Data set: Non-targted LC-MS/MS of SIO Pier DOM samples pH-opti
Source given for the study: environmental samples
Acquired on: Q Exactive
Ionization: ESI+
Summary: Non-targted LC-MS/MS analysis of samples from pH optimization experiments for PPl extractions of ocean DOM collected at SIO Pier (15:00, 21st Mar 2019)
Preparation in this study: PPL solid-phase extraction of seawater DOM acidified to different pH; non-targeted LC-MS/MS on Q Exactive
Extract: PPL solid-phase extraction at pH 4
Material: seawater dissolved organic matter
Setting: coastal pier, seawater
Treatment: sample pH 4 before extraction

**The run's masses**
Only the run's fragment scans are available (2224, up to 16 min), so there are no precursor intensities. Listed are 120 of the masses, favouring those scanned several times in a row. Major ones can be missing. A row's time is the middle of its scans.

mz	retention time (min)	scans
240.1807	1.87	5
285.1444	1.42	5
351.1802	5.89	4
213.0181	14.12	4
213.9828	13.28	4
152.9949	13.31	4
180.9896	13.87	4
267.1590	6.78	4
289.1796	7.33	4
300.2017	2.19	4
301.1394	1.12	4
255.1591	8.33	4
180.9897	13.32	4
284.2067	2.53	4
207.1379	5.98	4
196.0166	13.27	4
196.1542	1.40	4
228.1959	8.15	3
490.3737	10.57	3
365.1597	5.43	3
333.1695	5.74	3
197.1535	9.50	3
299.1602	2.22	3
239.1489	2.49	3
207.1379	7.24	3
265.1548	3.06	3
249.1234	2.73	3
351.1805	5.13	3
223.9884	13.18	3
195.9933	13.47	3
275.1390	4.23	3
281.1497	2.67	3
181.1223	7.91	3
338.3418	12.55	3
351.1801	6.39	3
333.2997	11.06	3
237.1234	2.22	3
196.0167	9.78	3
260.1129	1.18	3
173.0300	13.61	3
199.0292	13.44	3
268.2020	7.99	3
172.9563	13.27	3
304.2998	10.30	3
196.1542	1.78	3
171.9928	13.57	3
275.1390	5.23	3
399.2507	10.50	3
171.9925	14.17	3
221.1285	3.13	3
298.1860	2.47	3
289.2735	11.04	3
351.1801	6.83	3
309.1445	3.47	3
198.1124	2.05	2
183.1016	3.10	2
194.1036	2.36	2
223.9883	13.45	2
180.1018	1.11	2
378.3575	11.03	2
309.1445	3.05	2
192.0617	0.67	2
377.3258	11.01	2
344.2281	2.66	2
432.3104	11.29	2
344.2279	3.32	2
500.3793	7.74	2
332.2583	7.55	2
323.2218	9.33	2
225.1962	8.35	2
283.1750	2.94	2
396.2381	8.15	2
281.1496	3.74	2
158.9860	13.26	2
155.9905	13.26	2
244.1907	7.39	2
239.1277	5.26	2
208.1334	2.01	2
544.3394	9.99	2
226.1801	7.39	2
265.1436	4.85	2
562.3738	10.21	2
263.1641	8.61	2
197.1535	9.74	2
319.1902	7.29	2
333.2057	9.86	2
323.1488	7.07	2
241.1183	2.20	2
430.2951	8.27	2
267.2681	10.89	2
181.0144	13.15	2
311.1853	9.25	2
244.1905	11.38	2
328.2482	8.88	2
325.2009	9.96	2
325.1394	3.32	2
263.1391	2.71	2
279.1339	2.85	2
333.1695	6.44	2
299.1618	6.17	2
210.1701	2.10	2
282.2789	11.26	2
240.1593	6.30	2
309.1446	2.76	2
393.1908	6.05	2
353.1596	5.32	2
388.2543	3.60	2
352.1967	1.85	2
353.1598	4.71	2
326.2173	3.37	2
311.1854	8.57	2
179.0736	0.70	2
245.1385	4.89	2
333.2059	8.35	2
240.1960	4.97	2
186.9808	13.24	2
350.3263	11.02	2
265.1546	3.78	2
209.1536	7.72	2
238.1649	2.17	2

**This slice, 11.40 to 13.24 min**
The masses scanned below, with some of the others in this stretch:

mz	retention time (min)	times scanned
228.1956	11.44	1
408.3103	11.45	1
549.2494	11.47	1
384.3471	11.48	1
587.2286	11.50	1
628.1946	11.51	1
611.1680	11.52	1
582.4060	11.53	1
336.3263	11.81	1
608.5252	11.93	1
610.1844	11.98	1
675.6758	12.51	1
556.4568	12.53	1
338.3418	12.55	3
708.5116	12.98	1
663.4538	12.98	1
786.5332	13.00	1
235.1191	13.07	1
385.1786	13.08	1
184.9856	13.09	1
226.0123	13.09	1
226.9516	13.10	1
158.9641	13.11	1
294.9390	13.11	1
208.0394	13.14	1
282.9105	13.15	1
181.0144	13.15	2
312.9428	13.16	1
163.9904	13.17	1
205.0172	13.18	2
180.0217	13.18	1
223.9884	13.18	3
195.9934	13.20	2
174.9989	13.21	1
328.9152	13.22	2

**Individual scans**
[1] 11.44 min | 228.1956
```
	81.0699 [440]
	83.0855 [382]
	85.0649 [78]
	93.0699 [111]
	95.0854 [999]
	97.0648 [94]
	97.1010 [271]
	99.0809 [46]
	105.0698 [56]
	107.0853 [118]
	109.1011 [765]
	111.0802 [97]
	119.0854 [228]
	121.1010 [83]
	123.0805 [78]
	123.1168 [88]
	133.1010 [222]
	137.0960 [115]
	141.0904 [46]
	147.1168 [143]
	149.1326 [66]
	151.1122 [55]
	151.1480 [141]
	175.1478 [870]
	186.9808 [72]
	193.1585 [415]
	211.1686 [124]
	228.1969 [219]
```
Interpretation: The ion is C13H26NO2+. Confidence 1.00. Likely class: Fatty Acyls.
Peak assignments:
  81.0699 C6H9+
  83.0855 C6H11+
  85.0649 C5H9O+
  93.0699 C7H9+
  95.0854 C7H11+
  97.0648 C6H9O+
  97.1010 C7H13+
  99.0809 C6H11O+
  105.0698 C8H9+
  107.0853 C8H11+
  109.1011 C8H13+
  111.0802 C7H11O+
  119.0854 C9H11+
  121.1010 C9H13+
  123.0805 C8H11O+
  123.1168 C9H15+
  133.1010 C10H13+
  141.0904 C8H13O2+
  147.1168 C11H15+
  149.1326 C11H17+
  151.1122 C10H15O+
  151.1480 C11H19+
  175.1478 C13H19+
  193.1585 C13H21O+
  211.1686 C13H23O2+
  228.1969 C13H26NO2+ precursor

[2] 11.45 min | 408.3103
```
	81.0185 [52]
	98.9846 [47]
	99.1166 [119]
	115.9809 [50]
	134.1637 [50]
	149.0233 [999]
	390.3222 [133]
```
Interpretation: The ion is C24H42NO4+. Confidence 1.00. Likely class: Benzene and substituted derivatives.
Peak assignments:
  99.1166 C7H15+
  149.0233 C8H5O3+

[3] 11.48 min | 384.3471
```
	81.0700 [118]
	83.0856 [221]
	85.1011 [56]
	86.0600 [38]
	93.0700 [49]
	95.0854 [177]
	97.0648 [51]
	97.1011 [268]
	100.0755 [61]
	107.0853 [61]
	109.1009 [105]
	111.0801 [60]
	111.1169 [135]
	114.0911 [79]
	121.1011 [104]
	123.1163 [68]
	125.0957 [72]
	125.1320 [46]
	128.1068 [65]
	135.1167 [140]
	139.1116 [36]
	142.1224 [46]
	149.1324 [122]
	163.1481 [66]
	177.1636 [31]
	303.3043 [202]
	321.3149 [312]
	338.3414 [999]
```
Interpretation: C23H46NO3+; most likely C23H45NO3 as [M+H]+. No structure assigned. Confidence 0.98.
Peak assignments:
  81.0700 C6H9+
  83.0856 C6H11+
  85.1011 C6H13+
  93.0700 C7H9+
  95.0854 C7H11+
  97.0648 C6H9O+
  97.1011 C7H13+
  100.0755 C5H10NO+
  107.0853 C8H11+
  109.1009 C8H13+
  111.0801 C7H11O+
  111.1169 C8H15+
  114.0911 C6H12NO+
  121.1011 C9H13+
  123.1163 C9H15+
  125.0957 C8H13O+
  125.1320 C9H17+
  128.1068 C7H14NO+
  135.1167 C10H15+
  142.1224 C8H16NO+
  149.1324 C11H17+
  163.1481 C12H19+
  303.3043 C22H39+
  321.3149 C22H41O+
  338.3414 C22H44NO+
Candidates for C23H45NO3 [M+H]+, with the chance of each:
  23-amino-23-oxotricosanoic acid, NC(=O)CCCCCCCCCCCCCCCCCCCCCC(=O)O: 14%
  none of these: 86%

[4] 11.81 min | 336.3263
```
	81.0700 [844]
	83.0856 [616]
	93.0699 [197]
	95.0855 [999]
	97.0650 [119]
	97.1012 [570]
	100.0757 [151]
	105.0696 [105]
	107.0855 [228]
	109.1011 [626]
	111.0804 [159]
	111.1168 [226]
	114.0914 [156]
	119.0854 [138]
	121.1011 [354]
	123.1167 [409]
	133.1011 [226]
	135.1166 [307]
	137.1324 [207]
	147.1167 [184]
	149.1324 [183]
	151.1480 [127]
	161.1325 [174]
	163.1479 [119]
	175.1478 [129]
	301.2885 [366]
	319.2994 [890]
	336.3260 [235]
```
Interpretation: C22H42NO+; most likely C22H41NO as [M+H]+. No structure assigned. Confidence 0.95.
Peak assignments:
  81.0700 C6H9+
  83.0856 C6H11+
  93.0699 C7H9+
  95.0855 C7H11+
  97.0650 C6H9O+
  97.1012 C7H13+
  100.0757 C5H10NO+
  105.0696 C8H9+
  107.0855 C8H11+
  109.1011 C8H13+
  111.0804 C7H11O+
  111.1168 C8H15+
  114.0914 C6H12NO+
  119.0854 C9H11+
  121.1011 C9H13+
  123.1167 C9H15+
  133.1011 C10H13+
  135.1166 C10H15+
  137.1324 C10H17+
  147.1167 C11H15+
  149.1324 C11H17+
  151.1480 C11H19+
  161.1325 C12H17+
  163.1479 C12H19+
  175.1478 C13H19+
  301.2885 C22H37+
  319.2994 C22H39O+
  336.3260 C22H42NO+ precursor

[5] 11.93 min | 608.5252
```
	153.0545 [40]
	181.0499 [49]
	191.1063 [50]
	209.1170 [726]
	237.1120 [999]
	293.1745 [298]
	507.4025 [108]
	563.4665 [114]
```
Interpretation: Tentative composition C37H70NO5+. Confidence 0.59.
Peak assignments:
  153.0545 C8H9O3+
  181.0499 C9H9O4+
  191.1063 C12H15O2+
  209.1170 C12H17O3+
  237.1120 C13H17O4+
  293.1745 C17H25O4+
  507.4025 C31H55O5+
  563.4665 C35H63O5+

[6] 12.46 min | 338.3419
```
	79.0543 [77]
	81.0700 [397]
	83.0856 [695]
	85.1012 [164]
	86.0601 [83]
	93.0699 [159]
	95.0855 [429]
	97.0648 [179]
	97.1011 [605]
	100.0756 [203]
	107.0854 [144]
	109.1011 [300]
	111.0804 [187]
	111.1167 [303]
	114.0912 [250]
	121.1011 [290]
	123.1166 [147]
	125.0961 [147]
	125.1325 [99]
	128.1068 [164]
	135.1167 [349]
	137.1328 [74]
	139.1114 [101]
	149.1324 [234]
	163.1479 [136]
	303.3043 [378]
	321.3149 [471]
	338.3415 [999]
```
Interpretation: The ion is C22H44NO+. Confidence 1.00. Likely class: Fatty Acyls. Possibly formed in the source.
Peak assignments:
  79.0543 C6H7+
  81.0700 C6H9+
  83.0856 C6H11+
  85.1012 C6H13+
  86.0601 C4H8NO+
  93.0699 C7H9+
  95.0855 C7H11+
  97.0648 C6H9O+
  97.1011 C7H13+
  100.0756 C5H10NO+
  107.0854 C8H11+
  109.1011 C8H13+
  111.0804 C7H11O+
  111.1167 C8H15+
  114.0912 C6H12NO+
  121.1011 C9H13+
  123.1166 C9H15+
  125.0961 C8H13O+
  125.1325 C9H17+
  128.1068 C7H14NO+
  135.1167 C10H15+
  137.1328 C10H17+
  139.1114 C9H15O+
  149.1324 C11H17+
  163.1479 C12H19+
  303.3043 C22H39+
  321.3149 C22H41O+
  338.3415 C22H44NO+ precursor

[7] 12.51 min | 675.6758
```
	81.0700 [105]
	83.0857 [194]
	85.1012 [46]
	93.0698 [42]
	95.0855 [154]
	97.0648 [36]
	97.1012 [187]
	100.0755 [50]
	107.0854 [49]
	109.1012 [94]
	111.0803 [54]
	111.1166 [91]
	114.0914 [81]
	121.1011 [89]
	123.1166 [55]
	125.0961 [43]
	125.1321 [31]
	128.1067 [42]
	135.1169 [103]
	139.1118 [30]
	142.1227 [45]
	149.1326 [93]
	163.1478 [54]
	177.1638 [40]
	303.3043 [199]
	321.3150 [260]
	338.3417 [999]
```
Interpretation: The ion is C44H87N2O2+. Confidence 0.99. Likely class: Fatty Acyls.
Peak assignments:
  81.0700 C6H9+
  83.0857 C6H11+
  85.1012 C6H13+
  93.0698 C7H9+
  95.0855 C7H11+
  97.1012 C7H13+
  100.0755 C5H10NO+
  107.0854 C8H11+
  109.1012 C8H13+
  111.0803 C7H11O+
  111.1166 C8H15+
  114.0914 C6H12NO+
  121.1011 C9H13+
  123.1166 C9H15+
  125.0961 C8H13O+
  128.1067 C7H14NO+
  135.1169 C10H15+
  142.1227 C8H16NO+
  149.1326 C11H17+
  163.1478 C12H19+
  303.3043 C22H39+
  321.3150 C22H41O+
  338.3417 C22H44NO+

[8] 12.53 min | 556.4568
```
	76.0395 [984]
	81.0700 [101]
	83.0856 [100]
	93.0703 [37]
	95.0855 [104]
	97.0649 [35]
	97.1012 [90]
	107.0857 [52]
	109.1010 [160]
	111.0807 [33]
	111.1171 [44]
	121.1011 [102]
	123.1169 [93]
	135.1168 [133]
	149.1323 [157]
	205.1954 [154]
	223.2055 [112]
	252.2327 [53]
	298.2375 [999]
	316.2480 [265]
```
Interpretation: The ion is C32H62NO6+. Confidence 1.00.
Peak assignments:
  76.0395 C2H6NO2+
  81.0700 C6H9+
  83.0856 C6H11+
  95.0855 C7H11+
  97.1012 C7H13+
  107.0857 C8H11+
  109.1010 C8H13+
  111.1171 C8H15+
  121.1011 C9H13+
  123.1169 C9H15+
  135.1168 C10H15+
  149.1323 C11H17+
  205.1954 C15H25+
  223.2055 C15H27O+
  252.2327 C16H30NO+
  298.2375 C17H32NO3+
  316.2480 C17H34NO4+

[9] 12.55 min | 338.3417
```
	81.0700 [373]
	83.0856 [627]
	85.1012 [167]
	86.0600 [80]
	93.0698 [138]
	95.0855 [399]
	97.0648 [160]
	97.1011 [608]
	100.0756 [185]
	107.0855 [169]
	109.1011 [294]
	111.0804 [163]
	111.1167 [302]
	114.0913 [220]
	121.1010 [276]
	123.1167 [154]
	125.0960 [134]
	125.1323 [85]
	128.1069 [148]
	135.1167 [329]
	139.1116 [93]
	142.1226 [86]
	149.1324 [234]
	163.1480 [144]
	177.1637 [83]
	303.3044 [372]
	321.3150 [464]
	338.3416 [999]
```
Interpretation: The ion is C22H44NO+. Confidence 1.00. Likely class: Fatty Acyls. Possibly formed in the source.
Peak assignments:
  81.0700 C6H9+
  83.0856 C6H11+
  85.1012 C6H13+
  86.0600 C4H8NO+
  93.0698 C7H9+
  95.0855 C7H11+
  97.0648 C6H9O+
  97.1011 C7H13+
  100.0756 C5H10NO+
  107.0855 C8H11+
  109.1011 C8H13+
  111.0804 C7H11O+
  111.1167 C8H15+
  114.0913 C6H12NO+
  121.1010 C9H13+
  123.1167 C9H15+
  125.0960 C8H13O+
  125.1323 C9H17+
  128.1069 C7H14NO+
  135.1167 C10H15+
  139.1116 C9H15O+
  142.1226 C8H16NO+
  149.1324 C11H17+
  163.1480 C12H19+
  177.1637 C13H21+
  303.3044 C22H39+
  321.3150 C22H41O+
  338.3416 C22H44NO+ precursor

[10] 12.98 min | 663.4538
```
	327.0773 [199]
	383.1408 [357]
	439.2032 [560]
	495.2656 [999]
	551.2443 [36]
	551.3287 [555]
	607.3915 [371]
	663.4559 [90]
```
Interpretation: C42H63O4P, seen as [M+H]+. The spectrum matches Tris(2,4-di-tert-butylphenyl)phosphate, CC(C)(C)c1ccc(OP(=O)(Oc2ccc(C(C)(C)C)cc2C(C)(C)C)Oc2ccc(C(C)(C)C)cc2C(C)(C)C)c(C(C)(C)C)c1 (MSI level 2).
Peak assignments:
  383.1408 C22H24O4P+
  439.2032 C26H32O4P+
  495.2656 C30H40O4P+
  551.3287 C34H48O4P+
  607.3915 C38H56O4P+
  663.4559 C42H64O4P+ precursor

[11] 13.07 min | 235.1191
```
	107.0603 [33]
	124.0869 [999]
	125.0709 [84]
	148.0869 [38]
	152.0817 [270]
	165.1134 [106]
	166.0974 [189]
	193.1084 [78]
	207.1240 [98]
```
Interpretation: Tentative composition C11H15N4O2+. Confidence 0.51.
Peak assignments:
  124.0869 C6H10N3+
  125.0709 C6H9N2O+
  152.0817 C7H10N3O+
  165.1134 C8H13N4+
  166.0974 C8H12N3O+
  193.1084 C9H13N4O+
  207.1240 C10H15N4O+

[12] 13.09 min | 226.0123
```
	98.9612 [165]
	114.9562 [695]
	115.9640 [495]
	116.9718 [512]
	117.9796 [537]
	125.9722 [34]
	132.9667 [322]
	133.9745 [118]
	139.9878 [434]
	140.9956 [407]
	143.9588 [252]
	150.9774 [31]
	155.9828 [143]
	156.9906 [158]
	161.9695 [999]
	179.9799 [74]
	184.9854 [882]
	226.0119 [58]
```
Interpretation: Reads as inorganic or metal-containing ion. Confidence 0.80.

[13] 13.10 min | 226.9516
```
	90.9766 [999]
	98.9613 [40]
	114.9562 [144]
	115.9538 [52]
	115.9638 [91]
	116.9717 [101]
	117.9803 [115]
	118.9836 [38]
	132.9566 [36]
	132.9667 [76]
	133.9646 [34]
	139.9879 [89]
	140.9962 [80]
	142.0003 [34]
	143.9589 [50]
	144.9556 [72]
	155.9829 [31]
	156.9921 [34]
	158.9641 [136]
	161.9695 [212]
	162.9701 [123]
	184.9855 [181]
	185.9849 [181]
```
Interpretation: Reads as salt cluster ion. Confidence 0.80.

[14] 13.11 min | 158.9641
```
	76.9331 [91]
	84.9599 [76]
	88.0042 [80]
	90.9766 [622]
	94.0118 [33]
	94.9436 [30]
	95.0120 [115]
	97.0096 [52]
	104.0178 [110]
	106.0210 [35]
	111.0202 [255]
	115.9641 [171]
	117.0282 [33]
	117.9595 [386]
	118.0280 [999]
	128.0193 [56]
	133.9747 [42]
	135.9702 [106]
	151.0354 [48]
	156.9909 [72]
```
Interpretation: Reads as salt cluster ion. A better scan would help confirm this. Confidence 0.78.

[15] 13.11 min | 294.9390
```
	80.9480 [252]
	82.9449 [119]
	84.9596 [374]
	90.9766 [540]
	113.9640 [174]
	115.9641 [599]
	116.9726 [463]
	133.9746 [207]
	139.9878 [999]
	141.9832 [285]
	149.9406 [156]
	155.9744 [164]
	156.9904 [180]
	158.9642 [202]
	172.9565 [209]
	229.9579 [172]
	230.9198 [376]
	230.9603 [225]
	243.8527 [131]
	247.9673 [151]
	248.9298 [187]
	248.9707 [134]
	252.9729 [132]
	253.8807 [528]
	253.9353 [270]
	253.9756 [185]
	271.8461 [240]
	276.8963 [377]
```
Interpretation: Reads as salt cluster ion. Confidence 0.65.

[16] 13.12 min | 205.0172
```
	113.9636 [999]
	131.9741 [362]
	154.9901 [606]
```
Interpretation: Reads as iron adduct ion (FeC7H9N4+). Confidence 0.87.

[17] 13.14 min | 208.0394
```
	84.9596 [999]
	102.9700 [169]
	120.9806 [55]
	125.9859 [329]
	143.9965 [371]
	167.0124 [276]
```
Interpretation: Reads as calcium adduct ion (CaC7H10N3O2+). Confidence 0.60.

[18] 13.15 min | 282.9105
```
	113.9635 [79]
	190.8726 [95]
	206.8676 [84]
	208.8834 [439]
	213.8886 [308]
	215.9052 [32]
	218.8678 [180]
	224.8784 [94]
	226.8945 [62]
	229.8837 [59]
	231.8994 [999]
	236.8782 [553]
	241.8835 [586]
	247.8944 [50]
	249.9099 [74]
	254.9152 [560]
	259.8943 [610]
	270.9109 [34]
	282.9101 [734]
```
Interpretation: Reads as inorganic or metal-containing ion. Confidence 0.80.

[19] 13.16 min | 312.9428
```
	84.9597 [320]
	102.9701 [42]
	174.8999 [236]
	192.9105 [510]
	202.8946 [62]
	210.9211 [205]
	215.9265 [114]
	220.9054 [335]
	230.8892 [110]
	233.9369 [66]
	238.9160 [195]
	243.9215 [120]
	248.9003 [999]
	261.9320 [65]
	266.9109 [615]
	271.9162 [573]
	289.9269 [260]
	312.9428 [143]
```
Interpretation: Reads as inorganic or metal-containing ion. Confidence 0.80.

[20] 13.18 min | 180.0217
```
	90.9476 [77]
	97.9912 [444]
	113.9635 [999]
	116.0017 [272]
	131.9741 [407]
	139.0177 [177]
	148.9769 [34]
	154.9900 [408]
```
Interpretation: Reads as iron adduct ion (FeC6H10N3+). Confidence 0.96.

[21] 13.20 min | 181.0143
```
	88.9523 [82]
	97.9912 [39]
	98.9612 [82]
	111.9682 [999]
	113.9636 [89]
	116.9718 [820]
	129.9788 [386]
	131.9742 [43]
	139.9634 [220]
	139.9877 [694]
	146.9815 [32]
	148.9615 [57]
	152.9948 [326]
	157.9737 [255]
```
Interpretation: Reads as inorganic or metal-containing ion. Confidence 0.80.

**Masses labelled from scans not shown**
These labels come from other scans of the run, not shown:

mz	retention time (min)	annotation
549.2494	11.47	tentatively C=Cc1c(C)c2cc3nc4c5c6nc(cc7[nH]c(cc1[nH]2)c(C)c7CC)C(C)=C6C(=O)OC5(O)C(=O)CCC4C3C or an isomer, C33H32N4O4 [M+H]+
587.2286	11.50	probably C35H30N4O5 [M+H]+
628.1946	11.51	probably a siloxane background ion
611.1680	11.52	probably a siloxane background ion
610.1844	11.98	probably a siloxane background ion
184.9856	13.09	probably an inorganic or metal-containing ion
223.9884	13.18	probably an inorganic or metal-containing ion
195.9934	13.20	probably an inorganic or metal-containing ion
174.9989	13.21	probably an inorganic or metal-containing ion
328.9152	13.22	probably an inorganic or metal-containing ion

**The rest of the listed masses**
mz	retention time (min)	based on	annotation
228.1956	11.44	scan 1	C13H26NO2+
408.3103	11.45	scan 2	C24H42NO4+
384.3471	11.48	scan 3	probably C23H45NO3 [M+H]+
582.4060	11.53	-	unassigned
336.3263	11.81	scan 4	probably C22H41NO [M+H]+
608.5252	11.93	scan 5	tentatively C37H70NO5+
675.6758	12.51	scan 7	C44H87N2O2+
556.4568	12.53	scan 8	C32H62NO6+
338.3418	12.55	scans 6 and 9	C22H44NO+
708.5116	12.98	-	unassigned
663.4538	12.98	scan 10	putatively Tris(2,4-di-tert-butylphenyl)phosphate, C42H63O4P [M+H]+, usually a lab contaminant
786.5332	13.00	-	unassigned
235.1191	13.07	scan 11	tentatively C11H15N4O2+
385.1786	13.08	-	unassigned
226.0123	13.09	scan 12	probably an inorganic or metal-containing ion
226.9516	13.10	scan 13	probably a salt cluster ion
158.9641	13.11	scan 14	probably a salt cluster ion
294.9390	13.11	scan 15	probably a salt cluster ion
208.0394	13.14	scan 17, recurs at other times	probably a calcium adduct ion (perhaps background, or a peak's tail)
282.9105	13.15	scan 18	probably an inorganic or metal-containing ion
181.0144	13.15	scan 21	probably an inorganic or metal-containing ion
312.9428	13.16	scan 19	probably an inorganic or metal-containing ion
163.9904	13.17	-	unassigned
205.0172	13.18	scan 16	probably an iron adduct ion
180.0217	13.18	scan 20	probably an iron adduct ion